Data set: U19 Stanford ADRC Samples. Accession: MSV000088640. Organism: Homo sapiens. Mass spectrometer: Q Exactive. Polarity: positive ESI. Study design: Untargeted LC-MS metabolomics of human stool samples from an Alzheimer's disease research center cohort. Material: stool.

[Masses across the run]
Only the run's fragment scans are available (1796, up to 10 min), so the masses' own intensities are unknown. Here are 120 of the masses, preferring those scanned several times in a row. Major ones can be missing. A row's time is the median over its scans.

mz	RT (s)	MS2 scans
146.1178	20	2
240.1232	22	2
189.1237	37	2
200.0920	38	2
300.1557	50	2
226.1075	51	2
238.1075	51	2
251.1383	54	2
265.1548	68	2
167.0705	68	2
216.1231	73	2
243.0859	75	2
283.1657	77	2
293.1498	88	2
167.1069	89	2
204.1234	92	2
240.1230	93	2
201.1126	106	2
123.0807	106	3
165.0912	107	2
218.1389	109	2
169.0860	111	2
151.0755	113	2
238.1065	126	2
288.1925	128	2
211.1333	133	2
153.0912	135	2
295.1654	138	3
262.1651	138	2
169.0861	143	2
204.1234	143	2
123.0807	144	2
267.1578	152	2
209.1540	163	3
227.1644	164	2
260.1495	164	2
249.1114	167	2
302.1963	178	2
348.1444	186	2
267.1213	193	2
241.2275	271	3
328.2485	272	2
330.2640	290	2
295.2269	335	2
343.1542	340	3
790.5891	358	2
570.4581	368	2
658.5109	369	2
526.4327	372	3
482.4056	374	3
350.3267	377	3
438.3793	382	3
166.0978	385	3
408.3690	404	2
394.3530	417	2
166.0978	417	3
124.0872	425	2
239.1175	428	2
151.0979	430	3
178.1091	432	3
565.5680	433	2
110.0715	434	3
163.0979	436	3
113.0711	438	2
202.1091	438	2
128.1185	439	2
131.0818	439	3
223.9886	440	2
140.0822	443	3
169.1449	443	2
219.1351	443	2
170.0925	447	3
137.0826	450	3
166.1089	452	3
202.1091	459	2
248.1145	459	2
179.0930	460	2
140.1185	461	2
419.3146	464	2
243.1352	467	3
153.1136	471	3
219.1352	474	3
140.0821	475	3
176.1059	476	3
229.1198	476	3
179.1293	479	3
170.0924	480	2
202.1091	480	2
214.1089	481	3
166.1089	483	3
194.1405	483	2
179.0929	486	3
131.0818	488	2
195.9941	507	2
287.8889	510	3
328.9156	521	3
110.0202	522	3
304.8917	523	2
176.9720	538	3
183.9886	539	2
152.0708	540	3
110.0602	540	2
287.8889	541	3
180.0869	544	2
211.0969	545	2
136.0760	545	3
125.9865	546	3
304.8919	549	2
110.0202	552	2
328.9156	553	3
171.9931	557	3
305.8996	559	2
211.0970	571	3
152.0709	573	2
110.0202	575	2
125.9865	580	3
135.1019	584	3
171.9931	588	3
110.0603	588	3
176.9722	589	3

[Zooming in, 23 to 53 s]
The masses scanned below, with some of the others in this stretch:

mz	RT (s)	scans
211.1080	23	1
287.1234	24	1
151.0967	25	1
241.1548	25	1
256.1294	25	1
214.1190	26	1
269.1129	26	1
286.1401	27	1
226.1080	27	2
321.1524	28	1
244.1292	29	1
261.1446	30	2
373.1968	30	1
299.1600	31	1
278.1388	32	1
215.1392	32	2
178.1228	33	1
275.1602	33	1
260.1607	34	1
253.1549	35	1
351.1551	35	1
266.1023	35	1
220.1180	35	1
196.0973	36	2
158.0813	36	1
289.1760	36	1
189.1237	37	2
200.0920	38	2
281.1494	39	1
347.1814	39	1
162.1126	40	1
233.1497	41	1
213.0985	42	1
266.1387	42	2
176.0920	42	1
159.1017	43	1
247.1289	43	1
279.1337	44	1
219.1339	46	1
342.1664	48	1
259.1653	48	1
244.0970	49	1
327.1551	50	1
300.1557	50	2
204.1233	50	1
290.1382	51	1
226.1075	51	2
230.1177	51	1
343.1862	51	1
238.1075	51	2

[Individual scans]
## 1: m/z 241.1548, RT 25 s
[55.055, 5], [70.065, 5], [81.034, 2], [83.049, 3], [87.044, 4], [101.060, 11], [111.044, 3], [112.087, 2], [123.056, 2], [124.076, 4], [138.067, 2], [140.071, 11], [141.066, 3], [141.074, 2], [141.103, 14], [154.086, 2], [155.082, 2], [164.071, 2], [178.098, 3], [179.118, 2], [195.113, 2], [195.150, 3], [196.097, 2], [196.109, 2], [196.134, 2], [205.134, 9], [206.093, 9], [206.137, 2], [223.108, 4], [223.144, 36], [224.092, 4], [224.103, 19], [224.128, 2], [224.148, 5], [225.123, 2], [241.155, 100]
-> Composition C12H21N2O3+; not identified further.
Peak assignments: 241.155 precursor | 225.123 C11H17N2O3+ (CH4 lost) | 224.128 C12H18NO3+ (NH3 lost) | 223.144 C12H19N2O2+ (H2O lost) | 205.134 C12H17N2O+ (2 H2O lost) | 196.134 C11H18NO2+ (CH3NO lost) | 196.097 C10H14NO3+ (C2H7N lost) | 195.150 C11H19N2O+ (CH2O2 lost) | 195.113 C10H15N2O2+ (C2H6O lost) | 179.118 C10H15N2O+ (C2H6O2 lost) | 164.071 C9H10NO2+ | 155.082 C7H11N2O2+ (C5H10O lost) | 154.086 C8H12NO2+ (C4H9NO lost) | 141.103 C7H13N2O+ | 141.066 C6H9N2O2+ | 140.071 C7H10NO2+ | 124.076 C7H10NO+ | 123.056 C6H7N2O+ | 111.044 C6H7O2+ | 101.060 C5H9O2+ | 87.044 C4H7O2+ | 83.049 C5H7O+ | 81.034 C5H5O+ | 70.065 C4H8N+ | 55.055 C4H7+
Ranked candidates for C12H20N2O3 [M+H]+: 18% O=C(O)CCCCN1CCCC2C(=O)NCC21 | 82% other

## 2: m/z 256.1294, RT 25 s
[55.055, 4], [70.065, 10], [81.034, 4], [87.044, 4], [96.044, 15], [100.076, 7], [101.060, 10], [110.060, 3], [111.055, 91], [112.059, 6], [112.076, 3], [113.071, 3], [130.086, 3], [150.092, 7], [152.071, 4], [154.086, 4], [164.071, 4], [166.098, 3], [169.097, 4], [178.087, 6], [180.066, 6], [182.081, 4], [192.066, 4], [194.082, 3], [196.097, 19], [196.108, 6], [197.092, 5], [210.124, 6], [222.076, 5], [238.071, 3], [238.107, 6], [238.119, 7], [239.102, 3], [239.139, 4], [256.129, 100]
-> Composition C11H18N3O4+; not identified further.
Peak assignments: 256.129 precursor | 238.119 C11H16N3O3+ (H2O lost) | 210.124 C10H16N3O2+ (CH2O2 lost) | 197.092 C9H13N2O3+ (C2H5NO lost) | 196.108 C9H14N3O2+ (C2H4O2 lost) | 196.097 C10H14NO3+ (CH4N2O lost) | 192.066 C10H10NO3+ | 182.081 C9H12NO3+ (C2H6N2O lost) | 180.066 C9H10NO3+ (C2H8N2O lost) | 178.087 C10H12NO2+ (CH6N2O2 lost) | 169.097 C8H13N2O2+ (C3H5NO2 lost) | 164.071 C9H10NO2+ (C2H8N2O2 lost) | 152.071 C8H10NO2+ | 150.092 C9H12NO+ | 111.055 C5H7N2O+ | 101.060 C5H9O2+ | 100.076 C5H10NO+ | 96.044 C5H6NO+ | 87.044 C4H7O2+ | 81.034 C5H5O+ | 70.065 C4H8N+ | 55.055 C4H7+

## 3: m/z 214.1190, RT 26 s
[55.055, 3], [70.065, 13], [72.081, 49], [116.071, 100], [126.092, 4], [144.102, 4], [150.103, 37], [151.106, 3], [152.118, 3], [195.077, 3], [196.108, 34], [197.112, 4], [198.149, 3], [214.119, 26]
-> Composition C9H16N3O3+; not identified further.
Peak assignments: 214.119 precursor | 196.108 C9H14N3O2+ (H2O lost) | 150.103 C8H12N3+ (CH2O2 + H2O lost) | 116.071 C5H10NO2+ (C4H6N2O lost) | 72.081 C4H10N+ | 70.065 C4H8N+

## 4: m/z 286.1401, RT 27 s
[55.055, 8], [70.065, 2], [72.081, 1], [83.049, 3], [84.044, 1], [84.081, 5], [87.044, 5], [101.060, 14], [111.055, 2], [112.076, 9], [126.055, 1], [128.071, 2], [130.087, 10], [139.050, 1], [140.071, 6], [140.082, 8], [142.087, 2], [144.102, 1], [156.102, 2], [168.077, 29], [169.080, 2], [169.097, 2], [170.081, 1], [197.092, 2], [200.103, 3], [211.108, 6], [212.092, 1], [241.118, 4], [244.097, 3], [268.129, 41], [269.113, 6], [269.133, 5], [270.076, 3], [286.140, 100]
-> Composition C12H20N3O5+; not identified further.
Peak assignments: 286.140 precursor | 269.113 C12H17N2O5+ (NH3 lost) | 268.129 C12H18N3O4+ (H2O lost) | 241.118 C11H17N2O4+ (CH3NO lost) | 211.108 C10H15N2O3+ (C2H5NO2 lost) | 200.103 C8H14N3O3+ (C4H6O2 lost) | 197.092 C9H13N2O3+ (C3H7NO2 lost) | 169.097 C8H13N2O2+ | 168.077 C7H10N3O2+ | 156.102 C8H14NO2+ | 140.082 C6H10N3O+ | 140.071 C7H10NO2+ | 130.087 C6H12NO2+ | 128.071 C6H10NO2+ | 112.076 C6H10NO+ | 101.060 C5H9O2+ | 87.044 C4H7O2+ | 84.081 C5H10N+ | 83.049 C5H7O+ | 70.065 C4H8N+ | 55.055 C4H7+

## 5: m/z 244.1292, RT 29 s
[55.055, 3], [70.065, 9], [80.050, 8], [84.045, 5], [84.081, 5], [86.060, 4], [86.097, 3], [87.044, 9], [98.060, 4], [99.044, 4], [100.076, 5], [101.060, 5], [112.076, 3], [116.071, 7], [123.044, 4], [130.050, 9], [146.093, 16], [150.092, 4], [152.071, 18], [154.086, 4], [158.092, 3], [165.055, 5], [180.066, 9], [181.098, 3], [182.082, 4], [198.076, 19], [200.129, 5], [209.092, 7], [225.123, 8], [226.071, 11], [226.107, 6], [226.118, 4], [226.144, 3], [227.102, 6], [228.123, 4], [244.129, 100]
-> Composition C10H18N3O4+; not identified further.
Peak assignments: 244.129 precursor | 227.102 C10H15N2O4+ (NH3 lost) | 226.118 C10H16N3O3+ (H2O lost) | 209.092 C10H13N2O3+ (H2O + NH3 lost) | 198.076 C9H12NO4+ (CH6N2 lost) | 182.082 C9H12NO3+ (CH6N2O lost) | 181.098 C9H13N2O2+ (CH5NO2 lost) | 180.066 C9H10NO3+ | 165.055 C9H9O3+ | 158.092 C6H12N3O2+ (C4H6O2 lost) | 154.086 C8H12NO2+ (C2H6N2O2 lost) | 152.071 C8H10NO2+ (C2H8N2O2 lost) | 150.092 C9H12NO+ (CH6N2O3 lost) | 146.093 C5H12N3O2+ (C5H6O2 lost) | 130.050 C5H8NO3+ | 123.044 C7H7O2+ | 116.071 C5H10NO2+ | 112.076 C6H10NO+ | 101.060 C5H9O2+ | 100.076 C5H10NO+ | 99.044 C5H7O2+ | 98.060 C5H8NO+ | 87.044 C4H7O2+ | 86.097 C5H12N+ | 86.060 C4H8NO+ | 84.081 C5H10N+ | 84.045 C4H6NO+ | 80.050 C5H6N+ | 70.065 C4H8N+ | 55.055 C4H7+

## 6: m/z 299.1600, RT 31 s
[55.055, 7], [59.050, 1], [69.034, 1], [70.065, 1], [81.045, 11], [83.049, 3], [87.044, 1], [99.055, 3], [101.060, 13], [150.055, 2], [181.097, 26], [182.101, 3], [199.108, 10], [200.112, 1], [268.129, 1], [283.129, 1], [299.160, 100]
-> Tentative composition C14H23N2O5+. This ion alone may not settle the call.
Peak assignments: 299.160 precursor | 283.129 C13H19N2O5+ (CH4 lost) | 199.108 C9H15N2O3+ | 181.097 C9H13N2O2+ | 150.055 C8H8NO2+ | 101.060 C5H9O2+ | 99.055 C4H7N2O+ | 81.045 C4H5N2+ | 70.065 C4H8N+ | 59.050 C3H7O+ | 55.055 C4H7+

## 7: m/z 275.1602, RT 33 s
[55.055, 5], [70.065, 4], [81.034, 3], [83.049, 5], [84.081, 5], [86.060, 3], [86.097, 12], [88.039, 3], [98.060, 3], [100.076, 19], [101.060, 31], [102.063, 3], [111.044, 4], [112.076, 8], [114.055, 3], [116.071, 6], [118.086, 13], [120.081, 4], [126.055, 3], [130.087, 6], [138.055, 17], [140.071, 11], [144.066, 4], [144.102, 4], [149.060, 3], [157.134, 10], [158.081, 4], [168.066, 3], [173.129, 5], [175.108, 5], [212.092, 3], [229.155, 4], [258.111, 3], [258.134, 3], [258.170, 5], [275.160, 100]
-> Composition C12H23N2O5+; not identified further.
Peak assignments: 275.160 precursor | 258.134 C12H20NO5+ (NH3 lost) | 229.155 C11H21N2O3+ (CH2O2 lost) | 212.092 C10H14NO4+ | 175.108 C7H15N2O3+ | 173.129 C8H17N2O2+ | 158.081 C7H12NO3+ | 157.134 C8H17N2O+ | 149.060 C9H9O2+ | 144.102 C7H14NO2+ | 144.066 C6H10NO3+ | 140.071 C7H10NO2+ | 138.055 C7H8NO2+ | 130.087 C6H12NO2+ | 126.055 C6H8NO2+ | 120.081 C8H10N+ | 118.086 C5H12NO2+ | 116.071 C5H10NO2+ | 114.055 C5H8NO2+ | 112.076 C6H10NO+ | 111.044 C6H7O2+ | 101.060 C5H9O2+ | 100.076 C5H10NO+ | 98.060 C5H8NO+ | 88.039 C3H6NO2+ | 86.097 C5H12N+ | 86.060 C4H8NO+ | 84.081 C5H10N+ | 83.049 C5H7O+ | 81.034 C5H5O+ | 70.065 C4H8N+ | 55.055 C4H7+

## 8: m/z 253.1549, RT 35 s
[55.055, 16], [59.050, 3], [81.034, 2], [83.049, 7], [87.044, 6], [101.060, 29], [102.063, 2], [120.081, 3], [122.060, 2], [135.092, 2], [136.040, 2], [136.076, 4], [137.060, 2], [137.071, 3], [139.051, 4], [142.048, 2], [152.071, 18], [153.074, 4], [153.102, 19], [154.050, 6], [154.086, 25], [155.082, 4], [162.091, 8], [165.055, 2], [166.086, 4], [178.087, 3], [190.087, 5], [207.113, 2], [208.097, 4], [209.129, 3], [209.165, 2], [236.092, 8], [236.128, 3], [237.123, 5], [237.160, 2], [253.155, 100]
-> Tentative composition C13H21N2O3+.
Peak assignments: 253.155 precursor | 237.123 C12H17N2O3+ (CH4 lost) | 236.128 C13H18NO3+ (NH3 lost) | 209.165 C12H21N2O+ (CO2 lost) | 209.129 C11H17N2O2+ (C2H4O lost) | 208.097 C11H14NO3+ (C2H7N lost) | 207.113 C11H15N2O2+ (C2H6O lost) | 190.087 C11H12NO2+ | 178.087 C10H12NO2+ (C3H9NO lost) | 166.086 C9H12NO2+ (C4H9NO lost) | 165.055 C9H9O3+ (C4H12N2 lost) | 162.091 C10H12NO+ (C3H9NO2 lost) | 155.082 C7H11N2O2+ (C6H10O lost) | 154.086 C8H12NO2+ (C5H9NO lost) | 154.050 C7H8NO3+ (C6H13N lost) | 153.102 C8H13N2O+ | 152.071 C8H10NO2+ | 139.051 C6H7N2O2+ | 137.071 C7H9N2O+ | 137.060 C8H9O2+ | 136.076 C8H10NO+ | 136.040 C7H6NO2+ | 135.092 C8H11N2+ | 122.060 C7H8NO+ | 120.081 C8H10N+ | 101.060 C5H9O2+ | 87.044 C4H7O2+ | 83.049 C5H7O+ | 81.034 C5H5O+ | 59.050 C3H7O+ | 55.055 C4H7+

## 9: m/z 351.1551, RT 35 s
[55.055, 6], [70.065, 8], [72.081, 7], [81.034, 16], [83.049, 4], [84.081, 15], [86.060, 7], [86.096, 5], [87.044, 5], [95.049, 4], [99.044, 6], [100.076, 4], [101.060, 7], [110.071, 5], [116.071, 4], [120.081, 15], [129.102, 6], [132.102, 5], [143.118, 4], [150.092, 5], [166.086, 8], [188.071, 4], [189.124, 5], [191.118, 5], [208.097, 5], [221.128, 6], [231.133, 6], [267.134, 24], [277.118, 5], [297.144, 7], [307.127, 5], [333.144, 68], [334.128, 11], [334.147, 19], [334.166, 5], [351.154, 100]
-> Composition C17H23N2O6+; not identified further.
Peak assignments: 351.154 precursor | 334.128 C17H20NO6+ (NH3 lost) | 333.144 C17H21N2O5+ (H2O lost) | 297.144 C14H21N2O5+ (C3H2O lost) | 277.118 C14H17N2O4+ (C3H6O2 lost) | 267.134 C13H19N2O4+ (C4H4O2 lost) | 231.133 C10H19N2O4+ | 221.128 C12H17N2O2+ | 208.097 C11H14NO3+ | 191.118 C11H15N2O+ | 189.124 C8H17N2O3+ | 188.071 C11H10NO2+ | 166.086 C9H12NO2+ | 150.092 C9H12NO+ | 143.118 C7H15N2O+ | 132.102 C6H14NO2+ | 129.102 C6H13N2O+ | 120.081 C8H10N+ | 116.071 C5H10NO2+ | 101.060 C5H9O2+ | 100.076 C5H10NO+ | 99.044 C5H7O2+ | 95.049 C6H7O+ | 87.044 C4H7O2+ | 86.096 C5H12N+ | 86.060 C4H8NO+ | 84.081 C5H10N+ | 83.049 C5H7O+ | 81.034 C5H5O+ | 72.081 C4H10N+ | 70.065 C4H8N+ | 55.055 C4H7+

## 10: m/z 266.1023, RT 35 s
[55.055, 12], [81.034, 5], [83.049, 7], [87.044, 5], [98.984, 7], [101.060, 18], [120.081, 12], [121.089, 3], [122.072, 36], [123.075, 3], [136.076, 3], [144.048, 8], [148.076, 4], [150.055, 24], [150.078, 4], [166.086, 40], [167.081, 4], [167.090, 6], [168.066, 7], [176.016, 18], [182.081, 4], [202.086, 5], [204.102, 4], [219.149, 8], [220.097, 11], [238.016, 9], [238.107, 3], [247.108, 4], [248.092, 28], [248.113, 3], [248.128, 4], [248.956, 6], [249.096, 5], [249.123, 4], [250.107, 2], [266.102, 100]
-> Ion C13H16NO5+, likely [M+H]+ of C13H15NO5; structure open.
Peak assignments: 266.102 precursor | 248.092 C13H14NO4+ (H2O lost) | 238.107 C12H16NO4+ (CO lost) | 220.097 C12H14NO3+ (CH2O2 lost) | 204.102 C12H14NO2+ (CH2O3 lost) | 202.086 C12H12NO2+ (CH2O2 + H2O lost) | 182.081 C9H12NO3+ (C4H4O2 lost) | 168.066 C8H10NO3+ (C5H6O2 lost) | 166.086 C9H12NO2+ | 150.055 C8H8NO2+ | 148.076 C9H10NO+ | 136.076 C8H10NO+ | 120.081 C8H10N+ | 101.060 C5H9O2+ | 87.044 C4H7O2+ | 83.049 C5H7O+ | 81.034 C5H5O+ | 55.055 C4H7+

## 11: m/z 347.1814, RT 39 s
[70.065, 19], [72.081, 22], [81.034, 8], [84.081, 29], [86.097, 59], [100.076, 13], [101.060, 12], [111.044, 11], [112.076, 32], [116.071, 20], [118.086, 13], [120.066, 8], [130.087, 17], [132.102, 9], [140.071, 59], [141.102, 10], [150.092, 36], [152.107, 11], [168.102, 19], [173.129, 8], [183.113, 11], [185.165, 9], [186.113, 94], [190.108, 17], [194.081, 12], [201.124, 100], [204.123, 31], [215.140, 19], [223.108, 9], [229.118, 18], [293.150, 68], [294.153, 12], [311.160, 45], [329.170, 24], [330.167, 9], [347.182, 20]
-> Ion C15H27N2O7+, likely [M+H]+ of C15H26N2O7; structure open.
Peak assignments: 347.182 precursor | 329.170 C15H25N2O6+ (H2O lost) | 311.160 C15H23N2O5+ (2 H2O lost) | 293.150 C15H21N2O4+ (3 H2O lost) | 229.118 C10H17N2O4+ | 215.140 C10H19N2O3+ | 204.123 C9H18NO4+ | 201.124 C9H17N2O3+ | 190.108 C8H16NO4+ | 186.113 C9H16NO3+ | 185.165 C10H21N2O+ | 183.113 C9H15N2O2+ | 173.129 C8H17N2O2+ | 168.102 C9H14NO2+ | 152.107 C9H14NO+ | 150.092 C9H12NO+ | 141.102 C7H13N2O+ | 140.071 C7H10NO2+ | 132.102 C6H14NO2+ | 130.087 C6H12NO2+ | 120.066 C4H10NO3+ | 118.086 C5H12NO2+ | 116.071 C5H10NO2+ | 112.076 C6H10NO+ | 111.044 C6H7O2+ | 101.060 C5H9O2+ | 100.076 C5H10NO+ | 86.097 C5H12N+ | 84.081 C5H10N+ | 81.034 C5H5O+ | 72.081 C4H10N+ | 70.065 C4H8N+

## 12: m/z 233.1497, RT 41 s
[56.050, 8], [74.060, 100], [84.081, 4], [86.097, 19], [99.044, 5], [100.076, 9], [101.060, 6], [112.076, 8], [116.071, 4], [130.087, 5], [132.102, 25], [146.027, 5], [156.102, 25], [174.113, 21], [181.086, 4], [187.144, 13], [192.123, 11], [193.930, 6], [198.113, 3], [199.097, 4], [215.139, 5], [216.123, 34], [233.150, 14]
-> Ion C10H21N2O4+, likely [M+H]+ of C10H20N2O4; structure open. Likely class: Carboxylic acids and derivatives.
Peak assignments: 233.150 precursor | 216.123 C10H18NO4+ (NH3 lost) | 215.139 C10H19N2O3+ (H2O lost) | 192.123 C8H18NO4+ (C2H3N lost) | 187.144 C9H19N2O2+ (CH2O2 lost) | 174.113 C8H16NO3+ (C2H5NO lost) | 156.102 C8H14NO2+ (C2H7NO2 lost) | 132.102 C6H14NO2+ | 130.087 C6H12NO2+ | 116.071 C5H10NO2+ | 112.076 C6H10NO+ | 101.060 C5H9O2+ | 100.076 C5H10NO+ | 99.044 C5H7O2+ | 86.097 C5H12N+ | 84.081 C5H10N+ | 74.060 C3H8NO+ | 56.050 C3H6N+

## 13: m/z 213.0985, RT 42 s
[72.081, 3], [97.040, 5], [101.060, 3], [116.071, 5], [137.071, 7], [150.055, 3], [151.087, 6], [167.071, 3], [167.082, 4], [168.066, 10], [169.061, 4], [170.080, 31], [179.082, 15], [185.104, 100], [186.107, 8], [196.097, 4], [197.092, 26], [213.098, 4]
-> Ion C8H13N4O3+, likely [M+H]+ of C8H12N4O3; structure open.
Peak assignments: 213.098 precursor | 185.104 C7H13N4O2+ (CO lost) | 170.080 C6H10N4O2+• | 169.061 C7H9N2O3+ (CH4N2 lost) | 137.071 C7H9N2O+ (CH4N2O2 lost) | 116.071 C5H10NO2+ (C3H3N3O lost) | 97.040 C4H5N2O+
Ranked candidates for C8H12N4O3 [M+H]+: 48% CN(C=O)c1c(N)n(C)c(=O)n(C)c1=O | 52% other

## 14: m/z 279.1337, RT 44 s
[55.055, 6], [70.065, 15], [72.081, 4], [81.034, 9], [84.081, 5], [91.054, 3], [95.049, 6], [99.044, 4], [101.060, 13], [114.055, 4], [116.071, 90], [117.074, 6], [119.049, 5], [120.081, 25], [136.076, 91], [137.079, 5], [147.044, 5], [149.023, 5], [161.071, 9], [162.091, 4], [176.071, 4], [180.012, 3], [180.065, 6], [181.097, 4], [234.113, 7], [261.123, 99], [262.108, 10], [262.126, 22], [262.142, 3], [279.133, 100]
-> Composition C14H19N2O4+; not identified further. Likely class: Carboxylic acids and derivatives.
Peak assignments: 279.133 precursor | 262.108 C14H16NO4+ (NH3 lost) | 261.123 C14H17N2O3+ (H2O lost) | 234.113 C13H16NO3+ (CH3NO lost) | 180.065 C9H10NO3+ (C5H9NO lost) | 161.071 C9H9N2O+ | 149.023 C8H5O3+ | 147.044 C9H7O2+ | 136.076 C8H10NO+ | 120.081 C8H10N+ | 119.049 C8H7O+ | 116.071 C5H10NO2+ | 114.055 C5H8NO2+ | 101.060 C5H9O2+ | 95.049 C6H7O+ | 84.081 C5H10N+ | 81.034 C5H5O+ | 70.065 C4H8N+ | 55.055 C4H7+

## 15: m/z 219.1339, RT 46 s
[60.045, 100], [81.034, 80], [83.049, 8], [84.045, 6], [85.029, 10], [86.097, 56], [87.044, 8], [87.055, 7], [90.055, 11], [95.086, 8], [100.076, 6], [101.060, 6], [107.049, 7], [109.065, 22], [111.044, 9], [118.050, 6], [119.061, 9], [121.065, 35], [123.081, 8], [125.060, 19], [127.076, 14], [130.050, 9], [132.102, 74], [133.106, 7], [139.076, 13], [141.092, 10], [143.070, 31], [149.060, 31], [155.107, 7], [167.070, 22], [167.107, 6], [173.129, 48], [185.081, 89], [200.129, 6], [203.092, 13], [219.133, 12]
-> [M+H]+ of C9H18N2O4; a weak lead is Serylleucine, CC(C)CC(NC(=O)C(N)CO)C(=O)O or something close to it. Likely class: Carboxylic acids and derivatives.
Peak assignments: 219.133 precursor | 173.129 C8H17N2O2+ (CH2O2 lost) | 143.070 C7H11O3+ (C2H8N2O lost) | 141.092 C8H13O2+ (CH6N2O2 lost) | 139.076 C8H11O2+ | 132.102 C6H14NO2+ (C3H5NO2 lost) | 130.050 C5H8NO3+ (C4H11NO lost) | 127.076 C7H11O2+ (C2H8N2O2 lost) | 125.060 C7H9O2+ | 123.081 C8H11O+ | 121.065 C8H9O+ | 119.061 C7H7N2+ | 118.050 C4H8NO3+ | 111.044 C6H7O2+ | 109.065 C7H9O+ | 107.049 C7H7O+ | 101.060 C5H9O2+ | 100.076 C5H10NO+ | 95.086 C7H11+ | 90.055 C3H8NO2+ | 87.055 C3H7N2O+ | 87.044 C4H7O2+ | 86.097 C5H12N+ | 85.029 C4H5O2+ | 84.045 C4H6NO+ | 83.049 C5H7O+ | 81.034 C5H5O+ | 60.045 C2H6NO+

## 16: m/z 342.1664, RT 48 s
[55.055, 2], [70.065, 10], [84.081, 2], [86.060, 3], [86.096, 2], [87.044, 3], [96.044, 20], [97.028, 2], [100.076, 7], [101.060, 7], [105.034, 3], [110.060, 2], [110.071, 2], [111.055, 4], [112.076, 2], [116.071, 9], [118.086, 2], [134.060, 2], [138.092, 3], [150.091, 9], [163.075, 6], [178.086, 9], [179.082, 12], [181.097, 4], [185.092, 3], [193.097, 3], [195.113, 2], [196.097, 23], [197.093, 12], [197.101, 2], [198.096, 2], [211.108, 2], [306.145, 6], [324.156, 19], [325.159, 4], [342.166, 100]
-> Tentative composition C15H24N3O6+.
Peak assignments: 342.166 precursor | 324.156 C15H22N3O5+ (H2O lost) | 306.145 C15H20N3O4+ (2 H2O lost) | 211.108 C10H15N2O3+ | 197.093 C9H13N2O3+ | 196.097 C10H14NO3+ | 195.113 C10H15N2O2+ | 193.097 C10H13N2O2+ | 185.092 C8H13N2O3+ | 181.097 C9H13N2O2+ | 179.082 C9H11N2O2+ | 178.086 C10H12NO2+ | 163.075 C10H11O2+ | 150.091 C9H12NO+ | 138.092 C8H12NO+ | 134.060 C8H8NO+ | 118.086 C5H12NO2+ | 116.071 C5H10NO2+ | 112.076 C6H10NO+ | 111.055 C5H7N2O+ | 110.071 C5H8N3+ | 110.060 C6H8NO+ | 105.034 C7H5O+ | 101.060 C5H9O2+ | 100.076 C5H10NO+ | 97.028 C5H5O2+ | 96.044 C5H6NO+ | 87.044 C4H7O2+ | 86.096 C5H12N+ | 86.060 C4H8NO+ | 84.081 C5H10N+ | 70.065 C4H8N+ | 55.055 C4H7+

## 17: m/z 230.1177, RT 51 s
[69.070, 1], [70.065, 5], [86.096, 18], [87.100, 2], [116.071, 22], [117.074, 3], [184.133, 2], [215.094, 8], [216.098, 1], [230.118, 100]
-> Ion C14H16NO2+, likely [M+H]+ of C14H15NO2; structure open.
Peak assignments: 230.118 precursor | 215.094 C13H13NO2+• | 116.071 C5H10NO2+ | 70.065 C4H8N+ | 69.070 C5H9+
Ranked candidates for C14H15NO2 [M+H]+: 11% 5-methoxy-2,3,4,10-tetrahydro-1H-acridin-9-one, COc1cccc2c(=O)c3c([nH]c12)CCCC3 | 6% 6-methoxy-2,4-dimethyl-2,3-dihydrofuro[3,2-c]quinoline, COc1cccc2c3c(c(C)nc12)CC(C)O3 | 83% other

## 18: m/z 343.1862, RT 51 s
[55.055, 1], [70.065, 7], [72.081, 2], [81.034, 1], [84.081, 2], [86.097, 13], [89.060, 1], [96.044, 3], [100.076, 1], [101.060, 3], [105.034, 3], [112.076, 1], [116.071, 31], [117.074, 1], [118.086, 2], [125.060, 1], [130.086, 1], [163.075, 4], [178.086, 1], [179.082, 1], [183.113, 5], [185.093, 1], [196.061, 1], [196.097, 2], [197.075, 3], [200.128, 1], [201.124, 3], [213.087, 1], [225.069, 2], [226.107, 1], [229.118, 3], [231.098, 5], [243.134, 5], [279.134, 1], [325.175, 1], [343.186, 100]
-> Level 4: C16H26N2O6 | [M+H]+.
Peak assignments: 343.186 precursor | 279.134 C14H19N2O4+ | 243.134 C11H19N2O4+ | 231.098 C9H15N2O5+ | 229.118 C10H17N2O4+ | 201.124 C9H17N2O3+ | 196.097 C10H14NO3+ | 183.113 C9H15N2O2+ | 178.086 C10H12NO2+ | 163.075 C10H11O2+ | 130.086 C6H12NO2+ | 118.086 C5H12NO2+ | 116.071 C5H10NO2+ | 112.076 C6H10NO+ | 105.034 C7H5O+ | 101.060 C5H9O2+ | 96.044 C5H6NO+ | 89.060 C4H9O2+ | 86.097 C5H12N+ | 84.081 C5H10N+ | 72.081 C4H10N+ | 70.065 C4H8N+

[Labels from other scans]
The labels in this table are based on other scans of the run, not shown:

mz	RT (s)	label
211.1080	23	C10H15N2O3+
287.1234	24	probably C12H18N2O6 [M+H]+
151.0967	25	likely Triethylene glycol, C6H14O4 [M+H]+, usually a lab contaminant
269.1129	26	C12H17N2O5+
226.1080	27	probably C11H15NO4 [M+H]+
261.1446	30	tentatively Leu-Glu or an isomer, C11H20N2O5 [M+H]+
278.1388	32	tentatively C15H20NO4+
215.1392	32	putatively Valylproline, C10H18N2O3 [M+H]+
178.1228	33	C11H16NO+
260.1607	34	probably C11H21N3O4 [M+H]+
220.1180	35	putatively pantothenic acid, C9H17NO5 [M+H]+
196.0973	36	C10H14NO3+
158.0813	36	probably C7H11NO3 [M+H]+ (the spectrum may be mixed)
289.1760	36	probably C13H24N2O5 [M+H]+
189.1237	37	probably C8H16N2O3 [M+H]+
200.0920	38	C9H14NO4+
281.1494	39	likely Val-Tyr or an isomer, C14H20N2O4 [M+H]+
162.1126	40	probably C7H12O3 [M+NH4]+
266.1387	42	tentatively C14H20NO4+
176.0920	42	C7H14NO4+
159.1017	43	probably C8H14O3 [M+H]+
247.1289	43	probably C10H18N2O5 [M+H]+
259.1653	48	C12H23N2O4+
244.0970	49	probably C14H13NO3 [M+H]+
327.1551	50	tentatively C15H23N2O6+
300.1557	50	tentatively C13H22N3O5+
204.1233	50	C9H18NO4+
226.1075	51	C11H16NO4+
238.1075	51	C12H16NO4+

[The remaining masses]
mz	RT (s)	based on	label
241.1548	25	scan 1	C12H21N2O3+
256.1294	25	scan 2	C11H18N3O4+
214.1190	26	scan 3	C9H16N3O3+
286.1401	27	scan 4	C12H20N3O5+
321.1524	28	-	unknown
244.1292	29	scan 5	C10H18N3O4+
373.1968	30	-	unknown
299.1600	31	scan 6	tentatively C14H23N2O5+
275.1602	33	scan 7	C12H23N2O5+
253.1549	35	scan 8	tentatively C13H21N2O3+
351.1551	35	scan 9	C17H23N2O6+
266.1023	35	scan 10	probably C13H15NO5 [M+H]+
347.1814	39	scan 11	probably C15H26N2O7 [M+H]+
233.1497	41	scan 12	probably C10H20N2O4 [M+H]+
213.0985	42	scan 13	probably C8H12N4O3 [M+H]+
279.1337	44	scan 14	C14H19N2O4+
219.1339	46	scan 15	tentatively Serylleucine or an isomer, C9H18N2O4 [M+H]+
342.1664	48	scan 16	tentatively C15H24N3O6+
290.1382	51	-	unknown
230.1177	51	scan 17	probably C14H15NO2 [M+H]+
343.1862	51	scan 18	probably C16H26N2O6 [M+H]+